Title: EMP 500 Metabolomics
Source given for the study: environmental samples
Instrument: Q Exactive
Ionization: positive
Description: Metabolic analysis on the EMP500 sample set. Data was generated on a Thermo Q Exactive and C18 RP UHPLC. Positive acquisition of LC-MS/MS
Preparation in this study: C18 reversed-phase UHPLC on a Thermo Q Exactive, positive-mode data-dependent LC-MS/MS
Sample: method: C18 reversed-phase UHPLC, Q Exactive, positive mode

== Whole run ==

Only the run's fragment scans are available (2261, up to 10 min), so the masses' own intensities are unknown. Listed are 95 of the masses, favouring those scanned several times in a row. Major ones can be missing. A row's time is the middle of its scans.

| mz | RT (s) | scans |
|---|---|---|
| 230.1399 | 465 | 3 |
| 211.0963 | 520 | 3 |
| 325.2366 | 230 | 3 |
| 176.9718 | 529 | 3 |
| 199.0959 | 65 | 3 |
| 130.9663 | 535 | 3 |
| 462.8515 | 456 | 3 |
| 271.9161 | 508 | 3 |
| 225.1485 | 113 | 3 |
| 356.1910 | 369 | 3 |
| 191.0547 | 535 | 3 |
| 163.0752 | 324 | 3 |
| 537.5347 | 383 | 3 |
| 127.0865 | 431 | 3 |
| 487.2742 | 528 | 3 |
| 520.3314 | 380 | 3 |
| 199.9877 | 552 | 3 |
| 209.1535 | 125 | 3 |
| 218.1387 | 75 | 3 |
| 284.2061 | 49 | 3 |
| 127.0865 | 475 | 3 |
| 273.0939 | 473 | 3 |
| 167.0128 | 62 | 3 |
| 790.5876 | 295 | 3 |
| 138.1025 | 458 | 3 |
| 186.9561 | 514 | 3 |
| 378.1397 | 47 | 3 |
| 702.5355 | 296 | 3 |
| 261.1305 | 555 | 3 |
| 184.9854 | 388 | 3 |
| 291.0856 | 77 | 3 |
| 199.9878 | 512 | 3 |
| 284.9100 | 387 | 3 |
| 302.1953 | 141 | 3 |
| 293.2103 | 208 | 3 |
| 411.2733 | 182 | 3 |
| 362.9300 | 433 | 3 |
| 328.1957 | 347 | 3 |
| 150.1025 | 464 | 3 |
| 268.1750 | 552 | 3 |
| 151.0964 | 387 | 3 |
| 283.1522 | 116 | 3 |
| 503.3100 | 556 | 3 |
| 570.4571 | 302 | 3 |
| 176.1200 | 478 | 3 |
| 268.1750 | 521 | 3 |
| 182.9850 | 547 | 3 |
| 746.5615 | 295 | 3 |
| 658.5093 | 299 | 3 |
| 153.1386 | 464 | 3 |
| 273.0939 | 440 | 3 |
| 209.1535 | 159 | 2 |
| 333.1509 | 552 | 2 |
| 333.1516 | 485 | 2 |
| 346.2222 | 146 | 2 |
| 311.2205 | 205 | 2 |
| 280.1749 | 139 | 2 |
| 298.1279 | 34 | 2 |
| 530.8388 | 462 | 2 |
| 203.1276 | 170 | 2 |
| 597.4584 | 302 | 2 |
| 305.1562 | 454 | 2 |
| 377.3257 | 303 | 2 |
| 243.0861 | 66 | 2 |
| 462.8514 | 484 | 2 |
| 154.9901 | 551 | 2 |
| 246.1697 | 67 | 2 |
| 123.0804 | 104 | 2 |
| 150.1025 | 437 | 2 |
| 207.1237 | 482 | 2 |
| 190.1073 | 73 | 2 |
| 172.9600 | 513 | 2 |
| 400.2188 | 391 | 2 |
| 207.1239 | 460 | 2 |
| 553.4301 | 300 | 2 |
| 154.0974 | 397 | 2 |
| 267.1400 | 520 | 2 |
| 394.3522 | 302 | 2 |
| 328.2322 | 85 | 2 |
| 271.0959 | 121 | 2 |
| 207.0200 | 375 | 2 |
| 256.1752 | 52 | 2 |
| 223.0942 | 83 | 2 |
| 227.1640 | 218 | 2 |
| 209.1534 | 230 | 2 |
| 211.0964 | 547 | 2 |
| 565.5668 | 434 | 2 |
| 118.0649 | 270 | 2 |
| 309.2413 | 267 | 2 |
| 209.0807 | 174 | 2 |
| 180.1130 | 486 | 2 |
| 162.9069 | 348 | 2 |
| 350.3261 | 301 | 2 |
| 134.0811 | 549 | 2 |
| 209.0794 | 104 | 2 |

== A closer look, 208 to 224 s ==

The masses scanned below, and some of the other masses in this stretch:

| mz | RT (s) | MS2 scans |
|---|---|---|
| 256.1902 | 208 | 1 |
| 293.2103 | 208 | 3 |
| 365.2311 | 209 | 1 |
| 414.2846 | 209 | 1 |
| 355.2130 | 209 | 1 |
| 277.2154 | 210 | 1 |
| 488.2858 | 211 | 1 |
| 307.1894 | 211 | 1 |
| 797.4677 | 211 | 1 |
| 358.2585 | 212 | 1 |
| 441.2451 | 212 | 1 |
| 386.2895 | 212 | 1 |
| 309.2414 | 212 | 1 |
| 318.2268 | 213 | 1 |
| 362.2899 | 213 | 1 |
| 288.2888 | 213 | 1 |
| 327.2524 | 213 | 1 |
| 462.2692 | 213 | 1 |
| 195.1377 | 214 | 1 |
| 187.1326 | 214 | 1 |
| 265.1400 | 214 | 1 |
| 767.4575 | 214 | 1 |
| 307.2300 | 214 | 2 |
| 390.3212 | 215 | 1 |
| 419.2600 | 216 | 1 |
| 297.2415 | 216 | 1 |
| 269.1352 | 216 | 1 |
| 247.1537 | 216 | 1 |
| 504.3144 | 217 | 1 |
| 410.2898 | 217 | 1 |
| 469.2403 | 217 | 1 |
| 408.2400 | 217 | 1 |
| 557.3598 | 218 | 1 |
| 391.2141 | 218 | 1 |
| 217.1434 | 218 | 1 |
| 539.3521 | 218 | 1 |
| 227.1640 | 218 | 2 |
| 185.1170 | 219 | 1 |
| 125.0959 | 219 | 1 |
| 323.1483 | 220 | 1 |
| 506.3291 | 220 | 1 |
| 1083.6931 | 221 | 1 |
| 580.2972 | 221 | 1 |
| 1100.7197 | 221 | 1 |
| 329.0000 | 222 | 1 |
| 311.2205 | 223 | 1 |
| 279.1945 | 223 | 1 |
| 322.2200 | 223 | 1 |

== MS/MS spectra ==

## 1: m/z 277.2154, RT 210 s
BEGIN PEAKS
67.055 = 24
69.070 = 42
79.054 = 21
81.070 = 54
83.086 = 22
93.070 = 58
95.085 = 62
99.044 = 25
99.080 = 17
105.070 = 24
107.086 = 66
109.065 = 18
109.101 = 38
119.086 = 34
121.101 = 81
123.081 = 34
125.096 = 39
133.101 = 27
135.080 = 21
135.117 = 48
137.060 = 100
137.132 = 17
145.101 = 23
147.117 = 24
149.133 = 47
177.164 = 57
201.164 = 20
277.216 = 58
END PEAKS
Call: Ion formula C18H29O2+; adduct and structure open. Class: Fatty Acyls. May be an in-source fragment.
Peak formulas, by exact mass: 277.216 = precursor; 201.164 = C15H21+ (loss of C3H8O2); 177.164 = C13H21+ (loss of C5H8O2); 149.133 = C11H17+ (loss of C7H12O2); 147.117 = C11H15+ (loss of C7H14O2); 145.101 = C11H13+ (loss of C7H16O2); 137.132 = C10H17+ (loss of C8H12O2); 137.060 = C8H9O2+ (loss of C10H20); 135.117 = C10H15+ (loss of C8H14O2); 135.080 = C9H11O+ (loss of C9H18O); 133.101 = C10H13+ (loss of C8H16O2); 125.096 = C8H13O+ (loss of C10H16O); 123.081 = C8H11O+ (loss of C10H18O); 121.101 = C9H13+ (loss of C9H16O2); 119.086 = C9H11+ (loss of C9H18O2); 109.101 = C8H13+ (loss of C10H16O2); 109.065 = C7H9O+ (loss of C11H20O); 107.086 = C8H11+ (loss of C10H18O2); 105.070 = C8H9+ (loss of C10H20O2); 99.080 = C6H11O+ (loss of C12H18O); 99.044 = C5H7O2+ (loss of C13H22); 95.085 = C7H11+ (loss of C11H18O2); 93.070 = C7H9+ (loss of C11H20O2); 83.086 = C6H11+ (loss of C12H18O2); 81.070 = C6H9+ (loss of C12H20O2); 79.054 = C6H7+ (loss of C12H22O2); 69.070 = C5H9+; 67.055 = C5H7+

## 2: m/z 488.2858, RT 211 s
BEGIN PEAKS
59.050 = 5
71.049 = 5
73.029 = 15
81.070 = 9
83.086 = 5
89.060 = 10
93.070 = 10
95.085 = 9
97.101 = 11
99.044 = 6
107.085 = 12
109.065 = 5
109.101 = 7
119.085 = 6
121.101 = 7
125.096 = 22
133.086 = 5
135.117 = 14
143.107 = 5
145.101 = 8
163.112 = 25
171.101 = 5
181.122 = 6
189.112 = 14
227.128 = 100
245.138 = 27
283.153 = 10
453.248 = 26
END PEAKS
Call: Tentative composition C24H42NO9+. Another ion of the same compound would help confirm this.
Peak formulas, by exact mass: 453.248 = C24H37O8+ (loss of H2O + NH3); 283.153 = C15H23O5+; 245.138 = C12H21O5+; 227.128 = C12H19O4+; 189.112 = C9H17O4+; 181.122 = C11H17O2+; 171.101 = C9H15O3+; 163.112 = C11H15O+; 145.101 = C11H13+; 143.107 = C8H15O2+; 135.117 = C10H15+; 133.086 = C6H13O3+; 125.096 = C8H13O+; 121.101 = C9H13+; 119.085 = C9H11+; 109.101 = C8H13+; 109.065 = C7H9O+; 107.085 = C8H11+; 99.044 = C5H7O2+; 97.101 = C7H13+; 95.085 = C7H11+; 93.070 = C7H9+; 89.060 = C4H9O2+; 83.086 = C6H11+; 81.070 = C6H9+; 73.029 = C3H5O2+; 71.049 = C4H7O+; 59.050 = C3H7O+

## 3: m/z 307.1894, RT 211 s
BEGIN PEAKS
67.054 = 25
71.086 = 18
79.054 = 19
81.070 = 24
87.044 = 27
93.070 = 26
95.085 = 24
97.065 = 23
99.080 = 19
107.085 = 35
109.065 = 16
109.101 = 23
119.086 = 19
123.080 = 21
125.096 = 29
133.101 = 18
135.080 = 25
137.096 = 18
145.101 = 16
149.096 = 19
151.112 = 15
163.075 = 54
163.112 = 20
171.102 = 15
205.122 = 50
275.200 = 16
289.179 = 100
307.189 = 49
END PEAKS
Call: Tentatively the lipid FA 18:5;O2 (C18H26O4, [M+H]+).
Peak formulas, by exact mass: 307.189 = precursor; 289.179 = C18H25O3+ (loss of H2O); 205.122 = C13H17O2+ (loss of C5H10O2); 171.102 = C9H15O3+ (loss of C9H12O); 163.112 = C11H15O+ (loss of C7H12O3); 163.075 = C10H11O2+ (loss of C8H16O2); 151.112 = C10H15O+ (loss of C8H12O3); 149.096 = C10H13O+ (loss of C8H14O3); 145.101 = C11H13+ (loss of C7H14O4); 137.096 = C9H13O+ (loss of C9H14O3); 135.080 = C9H11O+ (loss of C9H16O3); 133.101 = C10H13+ (loss of C8H14O4); 125.096 = C8H13O+ (loss of C10H14O3); 123.080 = C8H11O+ (loss of C10H16O3); 119.086 = C9H11+ (loss of C9H16O4); 109.101 = C8H13+ (loss of C10H14O4); 109.065 = C7H9O+ (loss of C11H18O3); 107.085 = C8H11+; 99.080 = C6H11O+; 97.065 = C6H9O+; 95.085 = C7H11+; 93.070 = C7H9+; 87.044 = C4H7O2+; 81.070 = C6H9+; 79.054 = C6H7+; 71.086 = C5H11+; 67.054 = C5H7+

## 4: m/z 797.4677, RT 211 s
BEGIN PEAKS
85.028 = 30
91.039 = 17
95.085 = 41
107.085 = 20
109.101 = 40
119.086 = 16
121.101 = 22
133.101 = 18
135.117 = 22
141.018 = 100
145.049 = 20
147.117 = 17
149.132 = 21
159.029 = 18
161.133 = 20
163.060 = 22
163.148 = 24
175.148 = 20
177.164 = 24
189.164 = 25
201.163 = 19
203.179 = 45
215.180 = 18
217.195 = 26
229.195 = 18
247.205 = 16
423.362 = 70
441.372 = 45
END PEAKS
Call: [M+H]+ of C42H68O14; a weak lead is Soyasaponin III, CC1(C)CC(O)C2(C)CCC3(C)C(=CCC4C5(C)CCC(OC6OC(C(=O)O)C(O)C(O)C6OC6OC(CO)C(O)C(O)C6O)C(C)(CO)C5CCC43C)C2C1 or something close to it.
Peak formulas, by exact mass: 441.372 = C30H49O2+; 423.362 = C30H47O+; 247.205 = C17H27O+; 229.195 = C17H25+; 217.195 = C16H25+; 215.180 = C16H23+; 203.179 = C15H23+; 201.163 = C15H21+; 189.164 = C14H21+; 177.164 = C13H21+; 175.148 = C13H19+; 163.148 = C12H19+; 163.060 = C6H11O5+; 161.133 = C12H17+; 159.029 = C6H7O5+; 149.132 = C11H17+; 147.117 = C11H15+; 145.049 = C6H9O4+; 141.018 = C6H5O4+; 135.117 = C10H15+; 133.101 = C10H13+; 121.101 = C9H13+; 119.086 = C9H11+; 109.101 = C8H13+; 107.085 = C8H11+; 95.085 = C7H11+; 91.039 = C3H7O3+; 85.028 = C4H5O2+
Ranked candidates for C42H68O14 [M+H]+: Soyasaponin III, CC1(C)CC(O)C2(C)CCC3(C)C(=CCC4C5(C)CCC(OC6OC(C(=O)O)C(O)C(O)C6OC6OC(CO)C(O)C(O)C6O)C(C)(CO)C5CCC43C)C2C1 (0.29); other (0.71)

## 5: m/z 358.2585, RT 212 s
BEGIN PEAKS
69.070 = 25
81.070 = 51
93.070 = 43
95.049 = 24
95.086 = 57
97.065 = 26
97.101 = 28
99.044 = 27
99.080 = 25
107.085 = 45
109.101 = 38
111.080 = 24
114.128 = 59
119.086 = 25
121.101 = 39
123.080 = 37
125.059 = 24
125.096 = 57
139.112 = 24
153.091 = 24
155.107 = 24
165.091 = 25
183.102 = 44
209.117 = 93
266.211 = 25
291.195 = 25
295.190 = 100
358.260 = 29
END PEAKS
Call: Tentative composition C19H36NO5+.
Peak formulas, by exact mass: 358.260 = precursor; 295.190 = C17H27O4+; 291.195 = C18H27O3+; 266.211 = C16H28NO2+ (loss of C3H8O3); 183.102 = C10H15O3+ (loss of C9H21NO2); 165.091 = C10H13O2+; 155.107 = C9H15O2+; 153.091 = C9H13O2+; 139.112 = C9H15O+; 125.096 = C8H13O+; 125.059 = C7H9O2+; 123.080 = C8H11O+; 121.101 = C9H13+; 119.086 = C9H11+; 111.080 = C7H11O+; 109.101 = C8H13+; 107.085 = C8H11+; 99.080 = C6H11O+; 99.044 = C5H7O2+; 97.101 = C7H13+; 97.065 = C6H9O+; 95.086 = C7H11+; 95.049 = C6H7O+; 93.070 = C7H9+; 81.070 = C6H9+; 69.070 = C5H9+

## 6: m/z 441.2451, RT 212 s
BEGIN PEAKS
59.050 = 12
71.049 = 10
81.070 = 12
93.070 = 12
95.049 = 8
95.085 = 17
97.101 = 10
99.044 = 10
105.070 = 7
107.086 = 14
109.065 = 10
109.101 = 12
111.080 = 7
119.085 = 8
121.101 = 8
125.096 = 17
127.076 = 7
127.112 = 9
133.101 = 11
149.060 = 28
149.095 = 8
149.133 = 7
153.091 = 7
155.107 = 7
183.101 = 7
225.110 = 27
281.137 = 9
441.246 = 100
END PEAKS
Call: C21H38NaO8+; most likely C21H38O8 as [M+Na]+. No structure assigned.
Peak formulas, by exact mass: 441.246 = precursor; 281.137 = C13H22NaO5+ (loss of C8H16O3); 225.110 = C10H18NaO4+; 183.101 = C10H15O3+; 155.107 = C9H15O2+; 153.091 = C9H13O2+; 149.133 = C11H17+; 149.095 = C10H13O+; 149.060 = C9H9O2+; 133.101 = C10H13+; 127.112 = C8H15O+; 127.076 = C7H11O2+; 125.096 = C8H13O+; 121.101 = C9H13+; 119.085 = C9H11+; 111.080 = C7H11O+; 109.101 = C8H13+; 109.065 = C7H9O+; 107.086 = C8H11+; 105.070 = C8H9+; 99.044 = C5H7O2+; 97.101 = C7H13+; 95.085 = C7H11+; 95.049 = C6H7O+; 93.070 = C7H9+; 81.070 = C6H9+; 71.049 = C4H7O+; 59.050 = C3H7O+

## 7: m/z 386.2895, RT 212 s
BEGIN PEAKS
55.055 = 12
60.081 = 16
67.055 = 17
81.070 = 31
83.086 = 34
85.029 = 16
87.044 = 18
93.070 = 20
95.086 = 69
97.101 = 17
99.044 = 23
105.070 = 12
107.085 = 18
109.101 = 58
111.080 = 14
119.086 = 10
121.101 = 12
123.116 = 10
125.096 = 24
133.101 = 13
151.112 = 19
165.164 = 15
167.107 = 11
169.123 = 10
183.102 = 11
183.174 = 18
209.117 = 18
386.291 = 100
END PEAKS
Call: C21H40NO5+; most likely C21H39NO5 as [M+H]+. No structure assigned.
Peak formulas, by exact mass: 386.291 = precursor; 209.117 = C12H17O3+; 183.174 = C12H23O+; 183.102 = C10H15O3+; 169.123 = C10H17O2+; 167.107 = C10H15O2+; 165.164 = C12H21+; 151.112 = C10H15O+; 133.101 = C10H13+; 125.096 = C8H13O+; 123.116 = C9H15+; 121.101 = C9H13+; 119.086 = C9H11+; 111.080 = C7H11O+; 109.101 = C8H13+; 107.085 = C8H11+; 105.070 = C8H9+; 99.044 = C5H7O2+; 97.101 = C7H13+; 95.086 = C7H11+; 93.070 = C7H9+; 87.044 = C4H7O2+; 85.029 = C4H5O2+; 83.086 = C6H11+; 81.070 = C6H9+; 67.055 = C5H7+; 60.081 = C3H10N+; 55.055 = C4H7+

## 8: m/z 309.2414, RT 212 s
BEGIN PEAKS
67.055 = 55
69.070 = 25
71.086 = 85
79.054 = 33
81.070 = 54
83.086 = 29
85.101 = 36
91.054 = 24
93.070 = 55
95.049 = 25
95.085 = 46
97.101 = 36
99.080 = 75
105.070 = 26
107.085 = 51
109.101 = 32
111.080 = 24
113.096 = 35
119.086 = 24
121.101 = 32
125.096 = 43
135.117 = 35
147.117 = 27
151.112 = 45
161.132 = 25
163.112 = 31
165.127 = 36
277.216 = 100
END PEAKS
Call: Ion formula C19H33O3+; adduct and structure open.
Peak formulas, by exact mass: 277.216 = C18H29O2+ (loss of CH4O); 165.127 = C11H17O+ (loss of C8H16O2); 163.112 = C11H15O+ (loss of C8H18O2); 161.132 = C12H17+ (loss of C7H16O3); 151.112 = C10H15O+ (loss of C9H18O2); 147.117 = C11H15+ (loss of C8H18O3); 135.117 = C10H15+ (loss of C9H18O3); 125.096 = C8H13O+ (loss of C11H20O2); 121.101 = C9H13+ (loss of C10H20O3); 119.086 = C9H11+ (loss of C10H22O3); 113.096 = C7H13O+ (loss of C12H20O2); 111.080 = C7H11O+ (loss of C12H22O2); 109.101 = C8H13+; 107.085 = C8H11+; 105.070 = C8H9+; 99.080 = C6H11O+; 97.101 = C7H13+; 95.085 = C7H11+; 95.049 = C6H7O+; 93.070 = C7H9+; 91.054 = C7H7+; 85.101 = C6H13+; 83.086 = C6H11+; 81.070 = C6H9+; 79.054 = C6H7+; 71.086 = C5H11+; 69.070 = C5H9+; 67.055 = C5H7+

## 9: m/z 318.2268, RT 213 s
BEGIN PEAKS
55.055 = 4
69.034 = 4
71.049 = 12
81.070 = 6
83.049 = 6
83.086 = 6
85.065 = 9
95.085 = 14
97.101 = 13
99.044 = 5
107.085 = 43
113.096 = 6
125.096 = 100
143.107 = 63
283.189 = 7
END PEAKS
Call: C16H32NO5+; most likely C16H28O5 as [M+NH4]+. No structure assigned.
Peak formulas, by exact mass: 283.189 = C16H27O4+ (loss of H2O + NH3); 143.107 = C8H15O2+ (loss of C8H17NO3); 125.096 = C8H13O+ (loss of C8H19NO4); 113.096 = C7H13O+; 107.085 = C8H11+; 99.044 = C5H7O2+; 97.101 = C7H13+; 95.085 = C7H11+; 85.065 = C5H9O+; 83.086 = C6H11+; 83.049 = C5H7O+; 81.070 = C6H9+; 71.049 = C4H7O+; 69.034 = C4H5O+; 55.055 = C4H7+

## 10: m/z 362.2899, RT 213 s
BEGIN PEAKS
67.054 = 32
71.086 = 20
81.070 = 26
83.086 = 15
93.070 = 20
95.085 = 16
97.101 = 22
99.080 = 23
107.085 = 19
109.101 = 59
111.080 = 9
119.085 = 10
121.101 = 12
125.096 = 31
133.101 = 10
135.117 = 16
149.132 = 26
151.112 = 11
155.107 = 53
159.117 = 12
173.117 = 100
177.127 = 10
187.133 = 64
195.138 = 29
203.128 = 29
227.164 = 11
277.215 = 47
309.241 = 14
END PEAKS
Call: C19H40NO5+; most likely C19H36O5 as [M+NH4]+. No structure assigned. Class: Fatty Acyls.
Peak formulas, by exact mass: 309.241 = C19H33O3+ (loss of 2 H2O + NH3); 277.215 = C18H29O2+; 203.128 = C10H19O4+ (loss of C9H21NO); 195.138 = C12H19O2+; 187.133 = C10H19O3+ (loss of C9H21NO2); 177.127 = C12H17O+; 173.117 = C9H17O3+ (loss of C10H23NO2); 159.117 = C12H15+; 155.107 = C9H15O2+; 151.112 = C10H15O+; 149.132 = C11H17+; 135.117 = C10H15+; 133.101 = C10H13+; 125.096 = C8H13O+; 121.101 = C9H13+; 119.085 = C9H11+; 111.080 = C7H11O+; 109.101 = C8H13+; 107.085 = C8H11+; 99.080 = C6H11O+; 97.101 = C7H13+; 95.085 = C7H11+; 93.070 = C7H9+; 83.086 = C6H11+; 81.070 = C6H9+; 71.086 = C5H11+; 67.054 = C5H7+

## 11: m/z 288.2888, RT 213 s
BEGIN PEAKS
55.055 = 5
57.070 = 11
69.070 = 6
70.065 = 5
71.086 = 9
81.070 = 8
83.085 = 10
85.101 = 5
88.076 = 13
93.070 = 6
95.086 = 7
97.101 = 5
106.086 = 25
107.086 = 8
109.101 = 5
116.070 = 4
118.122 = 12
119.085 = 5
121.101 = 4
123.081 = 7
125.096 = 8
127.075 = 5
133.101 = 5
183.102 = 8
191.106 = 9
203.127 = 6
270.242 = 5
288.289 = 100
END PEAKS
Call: Tentative composition C17H38NO2+.
Peak formulas, by exact mass: 288.289 = precursor; 125.096 = C8H13O+; 121.101 = C9H13+; 118.122 = C6H16NO+ (loss of C11H22O); 109.101 = C8H13+; 107.086 = C8H11+; 106.086 = C4H12NO2+ (loss of C13H26); 97.101 = C7H13+; 95.086 = C7H11+; 93.070 = C7H9+; 88.076 = C4H10NO+; 85.101 = C6H13+; 83.085 = C6H11+; 81.070 = C6H9+; 71.086 = C5H11+; 70.065 = C4H8N+; 69.070 = C5H9+; 57.070 = C4H9+; 55.055 = C4H7+
Ranked candidates for C17H34O2 [M+NH4]+: FA 17:0, CCCCCCCCCCCCCCCCC(=O)O (0.26); Methyl hexadecanoate, CCCCCCCCCCCCCCCC(=O)OC (0.07); other (0.67)

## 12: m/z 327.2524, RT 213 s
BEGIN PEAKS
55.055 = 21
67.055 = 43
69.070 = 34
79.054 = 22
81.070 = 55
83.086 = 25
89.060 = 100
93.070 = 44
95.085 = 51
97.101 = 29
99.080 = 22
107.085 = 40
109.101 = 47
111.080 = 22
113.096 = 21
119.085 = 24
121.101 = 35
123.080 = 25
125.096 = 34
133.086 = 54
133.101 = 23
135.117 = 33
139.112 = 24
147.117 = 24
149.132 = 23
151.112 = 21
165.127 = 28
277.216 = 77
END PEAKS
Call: Comes out with scan 10, and together they fit one molecule, C19H36O5, as [M+NH4]+ there and [M+H-H2O]+ here. So this ion is probably C19H35O4+.
Peak formulas, by exact mass: 277.216 = C18H29O2+; 165.127 = C11H17O+ (loss of C8H18O3); 151.112 = C10H15O+ (loss of C9H20O3); 149.132 = C11H17+ (loss of C8H18O4); 147.117 = C11H15+; 139.112 = C9H15O+ (loss of C10H20O3); 135.117 = C10H15+ (loss of C9H20O4); 133.101 = C10H13+; 125.096 = C8H13O+; 123.080 = C8H11O+; 121.101 = C9H13+; 119.085 = C9H11+; 113.096 = C7H13O+; 111.080 = C7H11O+; 109.101 = C8H13+; 107.085 = C8H11+; 99.080 = C6H11O+; 97.101 = C7H13+; 95.085 = C7H11+; 93.070 = C7H9+; 83.086 = C6H11+; 81.070 = C6H9+; 79.054 = C6H7+; 69.070 = C5H9+; 67.055 = C5H7+; 55.055 = C4H7+

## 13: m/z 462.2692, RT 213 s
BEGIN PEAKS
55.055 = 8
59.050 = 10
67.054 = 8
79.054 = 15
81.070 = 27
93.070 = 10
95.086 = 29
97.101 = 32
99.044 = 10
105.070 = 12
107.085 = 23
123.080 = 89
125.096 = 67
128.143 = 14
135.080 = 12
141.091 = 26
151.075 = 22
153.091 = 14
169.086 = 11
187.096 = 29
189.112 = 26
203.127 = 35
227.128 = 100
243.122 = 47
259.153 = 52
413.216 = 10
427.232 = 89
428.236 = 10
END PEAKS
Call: C22H40NO9+; most likely C22H36O9 as [M+NH4]+. No structure assigned.
Peak formulas, by exact mass: 427.232 = C22H35O8+ (loss of H2O + NH3); 413.216 = C21H33O8+; 259.153 = C13H23O5+; 243.122 = C12H19O5+; 227.128 = C12H19O4+; 203.127 = C10H19O4+; 189.112 = C9H17O4+; 187.096 = C9H15O4+; 169.086 = C9H13O3+; 153.091 = C9H13O2+; 151.075 = C9H11O2+; 141.091 = C8H13O2+; 135.080 = C9H11O+; 125.096 = C8H13O+; 123.080 = C8H11O+; 107.085 = C8H11+; 105.070 = C8H9+; 99.044 = C5H7O2+; 97.101 = C7H13+; 95.086 = C7H11+; 93.070 = C7H9+; 81.070 = C6H9+; 79.054 = C6H7+; 67.054 = C5H7+; 59.050 = C3H7O+; 55.055 = C4H7+

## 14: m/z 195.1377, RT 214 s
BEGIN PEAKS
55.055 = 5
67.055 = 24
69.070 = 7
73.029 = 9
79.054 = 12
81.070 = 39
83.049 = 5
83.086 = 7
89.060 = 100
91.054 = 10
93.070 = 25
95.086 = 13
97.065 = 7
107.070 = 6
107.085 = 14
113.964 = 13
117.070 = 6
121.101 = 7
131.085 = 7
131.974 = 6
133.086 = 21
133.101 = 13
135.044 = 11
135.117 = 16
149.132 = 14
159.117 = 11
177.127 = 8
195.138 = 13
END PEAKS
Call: Ion formula C12H19O2+; adduct and structure open.
Peak formulas, by exact mass: 195.138 = precursor; 177.127 = C12H17O+ (loss of H2O); 159.117 = C12H15+ (loss of 2 H2O); 149.132 = C11H17+ (loss of CH2O2); 135.117 = C10H15+ (loss of C2H4O2); 133.101 = C10H13+ (loss of C2H6O2); 131.085 = C10H11+; 121.101 = C9H13+ (loss of C3H6O2); 117.070 = C9H9+; 107.085 = C8H11+ (loss of C4H8O2); 97.065 = C6H9O+ (loss of C6H10O); 95.086 = C7H11+ (loss of C5H8O2); 93.070 = C7H9+ (loss of C5H10O2); 91.054 = C7H7+ (loss of C5H12O2); 83.086 = C6H11+ (loss of C6H8O2); 83.049 = C5H7O+ (loss of C7H12O); 81.070 = C6H9+ (loss of C6H10O2); 79.054 = C6H7+ (loss of C6H12O2); 73.029 = C3H5O2+ (loss of C9H14); 69.070 = C5H9+ (loss of C7H10O2); 67.055 = C5H7+ (loss of C7H12O2); 55.055 = C4H7+ (loss of C8H12O2)

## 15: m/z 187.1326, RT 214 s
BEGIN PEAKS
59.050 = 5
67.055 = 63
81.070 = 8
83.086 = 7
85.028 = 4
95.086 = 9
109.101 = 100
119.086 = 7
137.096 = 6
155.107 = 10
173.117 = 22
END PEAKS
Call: C10H19O3+; most likely C10H18O3 as [M+H]+. No structure assigned.
Peak formulas, by exact mass: 173.117 = C9H17O3+ (loss of CH2); 155.107 = C9H15O2+ (loss of CH4O); 137.096 = C9H13O+; 119.086 = C9H11+; 109.101 = C8H13+ (loss of C2H6O3); 95.086 = C7H11+ (loss of C3H8O3); 85.028 = C4H5O2+ (loss of C6H14O); 83.086 = C6H11+ (loss of C4H8O3); 81.070 = C6H9+ (loss of C4H10O3); 67.055 = C5H7+ (loss of C5H12O3); 59.050 = C3H7O+ (loss of C7H12O2)
Ranked candidates for C10H18O3 [M+H]+: Methyl 9-oxononanoate, COC(=O)CCCCCCCC=O (0.33); other (0.67)

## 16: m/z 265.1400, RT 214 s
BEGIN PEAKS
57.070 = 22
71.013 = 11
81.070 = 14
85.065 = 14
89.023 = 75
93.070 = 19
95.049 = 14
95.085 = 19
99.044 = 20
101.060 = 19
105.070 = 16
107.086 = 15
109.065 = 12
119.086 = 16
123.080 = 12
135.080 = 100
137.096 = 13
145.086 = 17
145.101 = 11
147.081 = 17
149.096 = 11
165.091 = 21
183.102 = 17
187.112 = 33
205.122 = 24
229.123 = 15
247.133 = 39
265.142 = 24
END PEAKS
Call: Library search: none. No formula scored well. Fragments with one fitting formula: 145.086 C7H13O3+, 137.096 C9H13O+, 123.080 C8H11O+, 109.065 C7H9O+, 107.086 C8H11+, 101.060 C5H9O2+, 99.044 C5H7O2+, 95.085 C7H11+, 95.049 C6H7O+, 93.070 C7H9+, 89.023 C3H5O3+, 85.065 C5H9O+, 81.070 C6H9+, 71.013 C3H3O2+, 57.070 C4H9+.

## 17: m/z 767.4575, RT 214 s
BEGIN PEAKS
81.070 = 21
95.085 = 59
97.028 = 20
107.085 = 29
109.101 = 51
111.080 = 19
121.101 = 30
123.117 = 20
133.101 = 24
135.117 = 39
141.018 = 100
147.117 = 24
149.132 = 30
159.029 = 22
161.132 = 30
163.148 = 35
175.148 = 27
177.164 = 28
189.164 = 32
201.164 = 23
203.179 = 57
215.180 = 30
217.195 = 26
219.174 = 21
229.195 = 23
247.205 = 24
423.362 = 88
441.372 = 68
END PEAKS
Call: Likely Soyasaponin IV, CC1(C)CC(O)C2(C)CCC3(C)C(=CCC4C5(C)CCC(OC6OC(C(=O)O)C(O)C(O)C6OC6OCC(O)C(O)C6O)C(C)(CO)C5CCC43C)C2C1 or a close isomer (C41H66O13, [M+H]+). Class: Prenol lipids.
Peak formulas, by exact mass: 441.372 = C30H49O2+; 423.362 = C30H47O+; 247.205 = C17H27O+; 229.195 = C17H25+; 219.174 = C15H23O+; 217.195 = C16H25+; 215.180 = C16H23+; 203.179 = C15H23+; 201.164 = C15H21+; 189.164 = C14H21+; 177.164 = C13H21+; 175.148 = C13H19+; 163.148 = C12H19+; 161.132 = C12H17+; 159.029 = C6H7O5+; 149.132 = C11H17+; 147.117 = C11H15+; 141.018 = C6H5O4+; 135.117 = C10H15+; 133.101 = C10H13+; 123.117 = C9H15+; 121.101 = C9H13+; 111.080 = C7H11O+; 109.101 = C8H13+; 107.085 = C8H11+; 97.028 = C5H5O2+; 95.085 = C7H11+; 81.070 = C6H9+
Ranked candidates for C41H66O13 [M+H]+: Soyasaponin IV, CC1(C)CC(O)C2(C)CCC3(C)C(=CCC4C5(C)CCC(OC6OC(C(=O)O)C(O)C(O)C6OC6OCC(O)C(O)C6O)C(C)(CO)C5CCC43C)C2C1 (0.18); other (0.82)

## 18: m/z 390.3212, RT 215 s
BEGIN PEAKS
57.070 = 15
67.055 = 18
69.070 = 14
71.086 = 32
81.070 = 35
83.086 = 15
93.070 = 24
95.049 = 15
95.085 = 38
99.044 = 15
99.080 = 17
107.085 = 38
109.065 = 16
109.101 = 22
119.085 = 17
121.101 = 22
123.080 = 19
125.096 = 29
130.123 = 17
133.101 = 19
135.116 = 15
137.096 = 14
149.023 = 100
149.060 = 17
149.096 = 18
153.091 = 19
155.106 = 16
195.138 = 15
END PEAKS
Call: C21H44NO5+; most likely C21H40O5 as [M+NH4]+. No structure assigned.
Peak formulas, by exact mass: 195.138 = C12H19O2+; 155.106 = C9H15O2+; 153.091 = C9H13O2+; 149.096 = C10H13O+; 149.060 = C9H9O2+; 137.096 = C9H13O+; 135.116 = C10H15+; 133.101 = C10H13+; 125.096 = C8H13O+; 123.080 = C8H11O+; 121.101 = C9H13+; 119.085 = C9H11+; 109.101 = C8H13+; 109.065 = C7H9O+; 107.085 = C8H11+; 99.080 = C6H11O+; 99.044 = C5H7O2+; 95.085 = C7H11+; 95.049 = C6H7O+; 93.070 = C7H9+; 83.086 = C6H11+; 81.070 = C6H9+; 71.086 = C5H11+; 69.070 = C5H9+; 67.055 = C5H7+; 57.070 = C4H9+

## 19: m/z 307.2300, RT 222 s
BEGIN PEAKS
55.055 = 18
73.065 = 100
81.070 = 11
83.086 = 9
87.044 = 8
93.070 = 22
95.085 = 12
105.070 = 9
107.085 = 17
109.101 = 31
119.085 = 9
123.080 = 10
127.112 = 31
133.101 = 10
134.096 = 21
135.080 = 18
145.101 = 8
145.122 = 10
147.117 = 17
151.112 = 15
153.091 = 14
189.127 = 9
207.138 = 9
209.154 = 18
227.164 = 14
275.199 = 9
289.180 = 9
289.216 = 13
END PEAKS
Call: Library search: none. Candidate ion formulas, none certain: C16H35O3S+ 0.85. If right, neutral C16H34O3S, [M+H]+. If C16H35O3S+: fragments: 151.112 C10H15O+, 147.117 C11H15+, 145.122 C8H17O2+, 133.101 C10H13+, 127.112 C8H15O+, 123.080 C8H11O+, 119.085 C9H11+, 109.101 C8H13+, 107.085 C8H11+, 105.070 C8H9+, 95.085 C7H11+, 93.070 C7H9+, 87.044 C4H7O2+, 83.086 C6H11+, 81.070 C6H9+, 73.065 C4H9O+, 55.055 C4H7+.

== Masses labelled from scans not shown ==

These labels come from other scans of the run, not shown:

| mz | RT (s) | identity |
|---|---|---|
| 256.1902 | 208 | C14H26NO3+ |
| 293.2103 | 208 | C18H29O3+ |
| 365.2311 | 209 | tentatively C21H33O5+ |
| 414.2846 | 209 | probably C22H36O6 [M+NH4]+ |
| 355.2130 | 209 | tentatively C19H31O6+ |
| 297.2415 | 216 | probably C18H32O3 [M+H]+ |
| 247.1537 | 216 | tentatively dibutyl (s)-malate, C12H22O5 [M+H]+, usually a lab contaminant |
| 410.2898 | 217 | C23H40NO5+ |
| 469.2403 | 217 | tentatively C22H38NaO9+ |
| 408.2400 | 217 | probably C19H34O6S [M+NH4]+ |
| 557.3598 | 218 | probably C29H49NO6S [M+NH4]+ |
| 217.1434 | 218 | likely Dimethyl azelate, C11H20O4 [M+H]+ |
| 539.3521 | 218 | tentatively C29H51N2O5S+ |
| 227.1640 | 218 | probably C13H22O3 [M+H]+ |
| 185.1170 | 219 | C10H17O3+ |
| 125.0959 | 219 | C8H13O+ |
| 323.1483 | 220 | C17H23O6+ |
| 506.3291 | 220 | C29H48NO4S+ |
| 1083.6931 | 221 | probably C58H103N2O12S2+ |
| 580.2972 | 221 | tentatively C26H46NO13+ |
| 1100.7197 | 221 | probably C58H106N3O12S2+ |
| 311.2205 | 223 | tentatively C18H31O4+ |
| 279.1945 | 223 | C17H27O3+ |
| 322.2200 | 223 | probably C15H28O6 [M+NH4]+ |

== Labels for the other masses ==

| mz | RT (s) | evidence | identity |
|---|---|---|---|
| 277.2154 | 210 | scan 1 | C18H29O2+ |
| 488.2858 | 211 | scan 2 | tentatively C24H42NO9+ |
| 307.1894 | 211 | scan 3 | tentatively FA 18:5;O2, C18H26O4 [M+H]+ |
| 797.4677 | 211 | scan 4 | tentatively Soyasaponin III or an isomer, C42H68O14 [M+H]+ |
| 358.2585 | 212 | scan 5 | tentatively C19H36NO5+ |
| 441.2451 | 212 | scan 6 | probably C21H38O8 [M+Na]+ |
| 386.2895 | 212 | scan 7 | probably C21H39NO5 [M+H]+ |
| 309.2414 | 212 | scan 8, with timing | probably [M+H-H2O]+ of the molecule that gives 327.2524 (C19H34O4) |
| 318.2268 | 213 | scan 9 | probably C16H28O5 [M+NH4]+ |
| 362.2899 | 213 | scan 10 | probably C19H36O5 [M+NH4]+ |
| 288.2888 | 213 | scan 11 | tentatively C17H38NO2+ |
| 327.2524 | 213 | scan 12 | probably C19H34O4 [M+H]+ |
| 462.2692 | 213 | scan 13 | probably C22H36O9 [M+NH4]+ |
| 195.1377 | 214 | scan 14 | C12H19O2+ |
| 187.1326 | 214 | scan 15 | probably C10H18O3 [M+H]+ |
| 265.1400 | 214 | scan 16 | unlabelled |
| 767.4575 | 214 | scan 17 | likely Soyasaponin IV or an isomer, C41H66O13 [M+H]+ |
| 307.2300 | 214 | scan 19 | unlabelled |
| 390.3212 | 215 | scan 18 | probably C21H40O5 [M+NH4]+ |
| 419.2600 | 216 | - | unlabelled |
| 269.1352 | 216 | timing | probably [M+Na]+ of the molecule that gives 247.1537 (tentatively dibutyl (s)-malate), usually a lab contaminant |
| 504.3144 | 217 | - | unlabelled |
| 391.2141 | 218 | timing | probably [M+H]+ of the molecule that gives 408.2400 (C19H34O6S) |
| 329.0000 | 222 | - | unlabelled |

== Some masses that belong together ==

- At 213 s, 2 masses probably come from one molecule, C19H34O4: 327.2524 [M+H]+ and 309.2414 [M+H-H2O]+.
- At 216 s, 2 masses probably come from one molecule, tentatively dibutyl (s)-malate (C12H22O5), usually a lab contaminant: 247.1537 [M+H]+ and 269.1352 [M+Na]+.
- At 217 s, 2 masses probably come from one molecule, C19H34O6S: 408.2400 [M+NH4]+ and 391.2141 [M+H]+.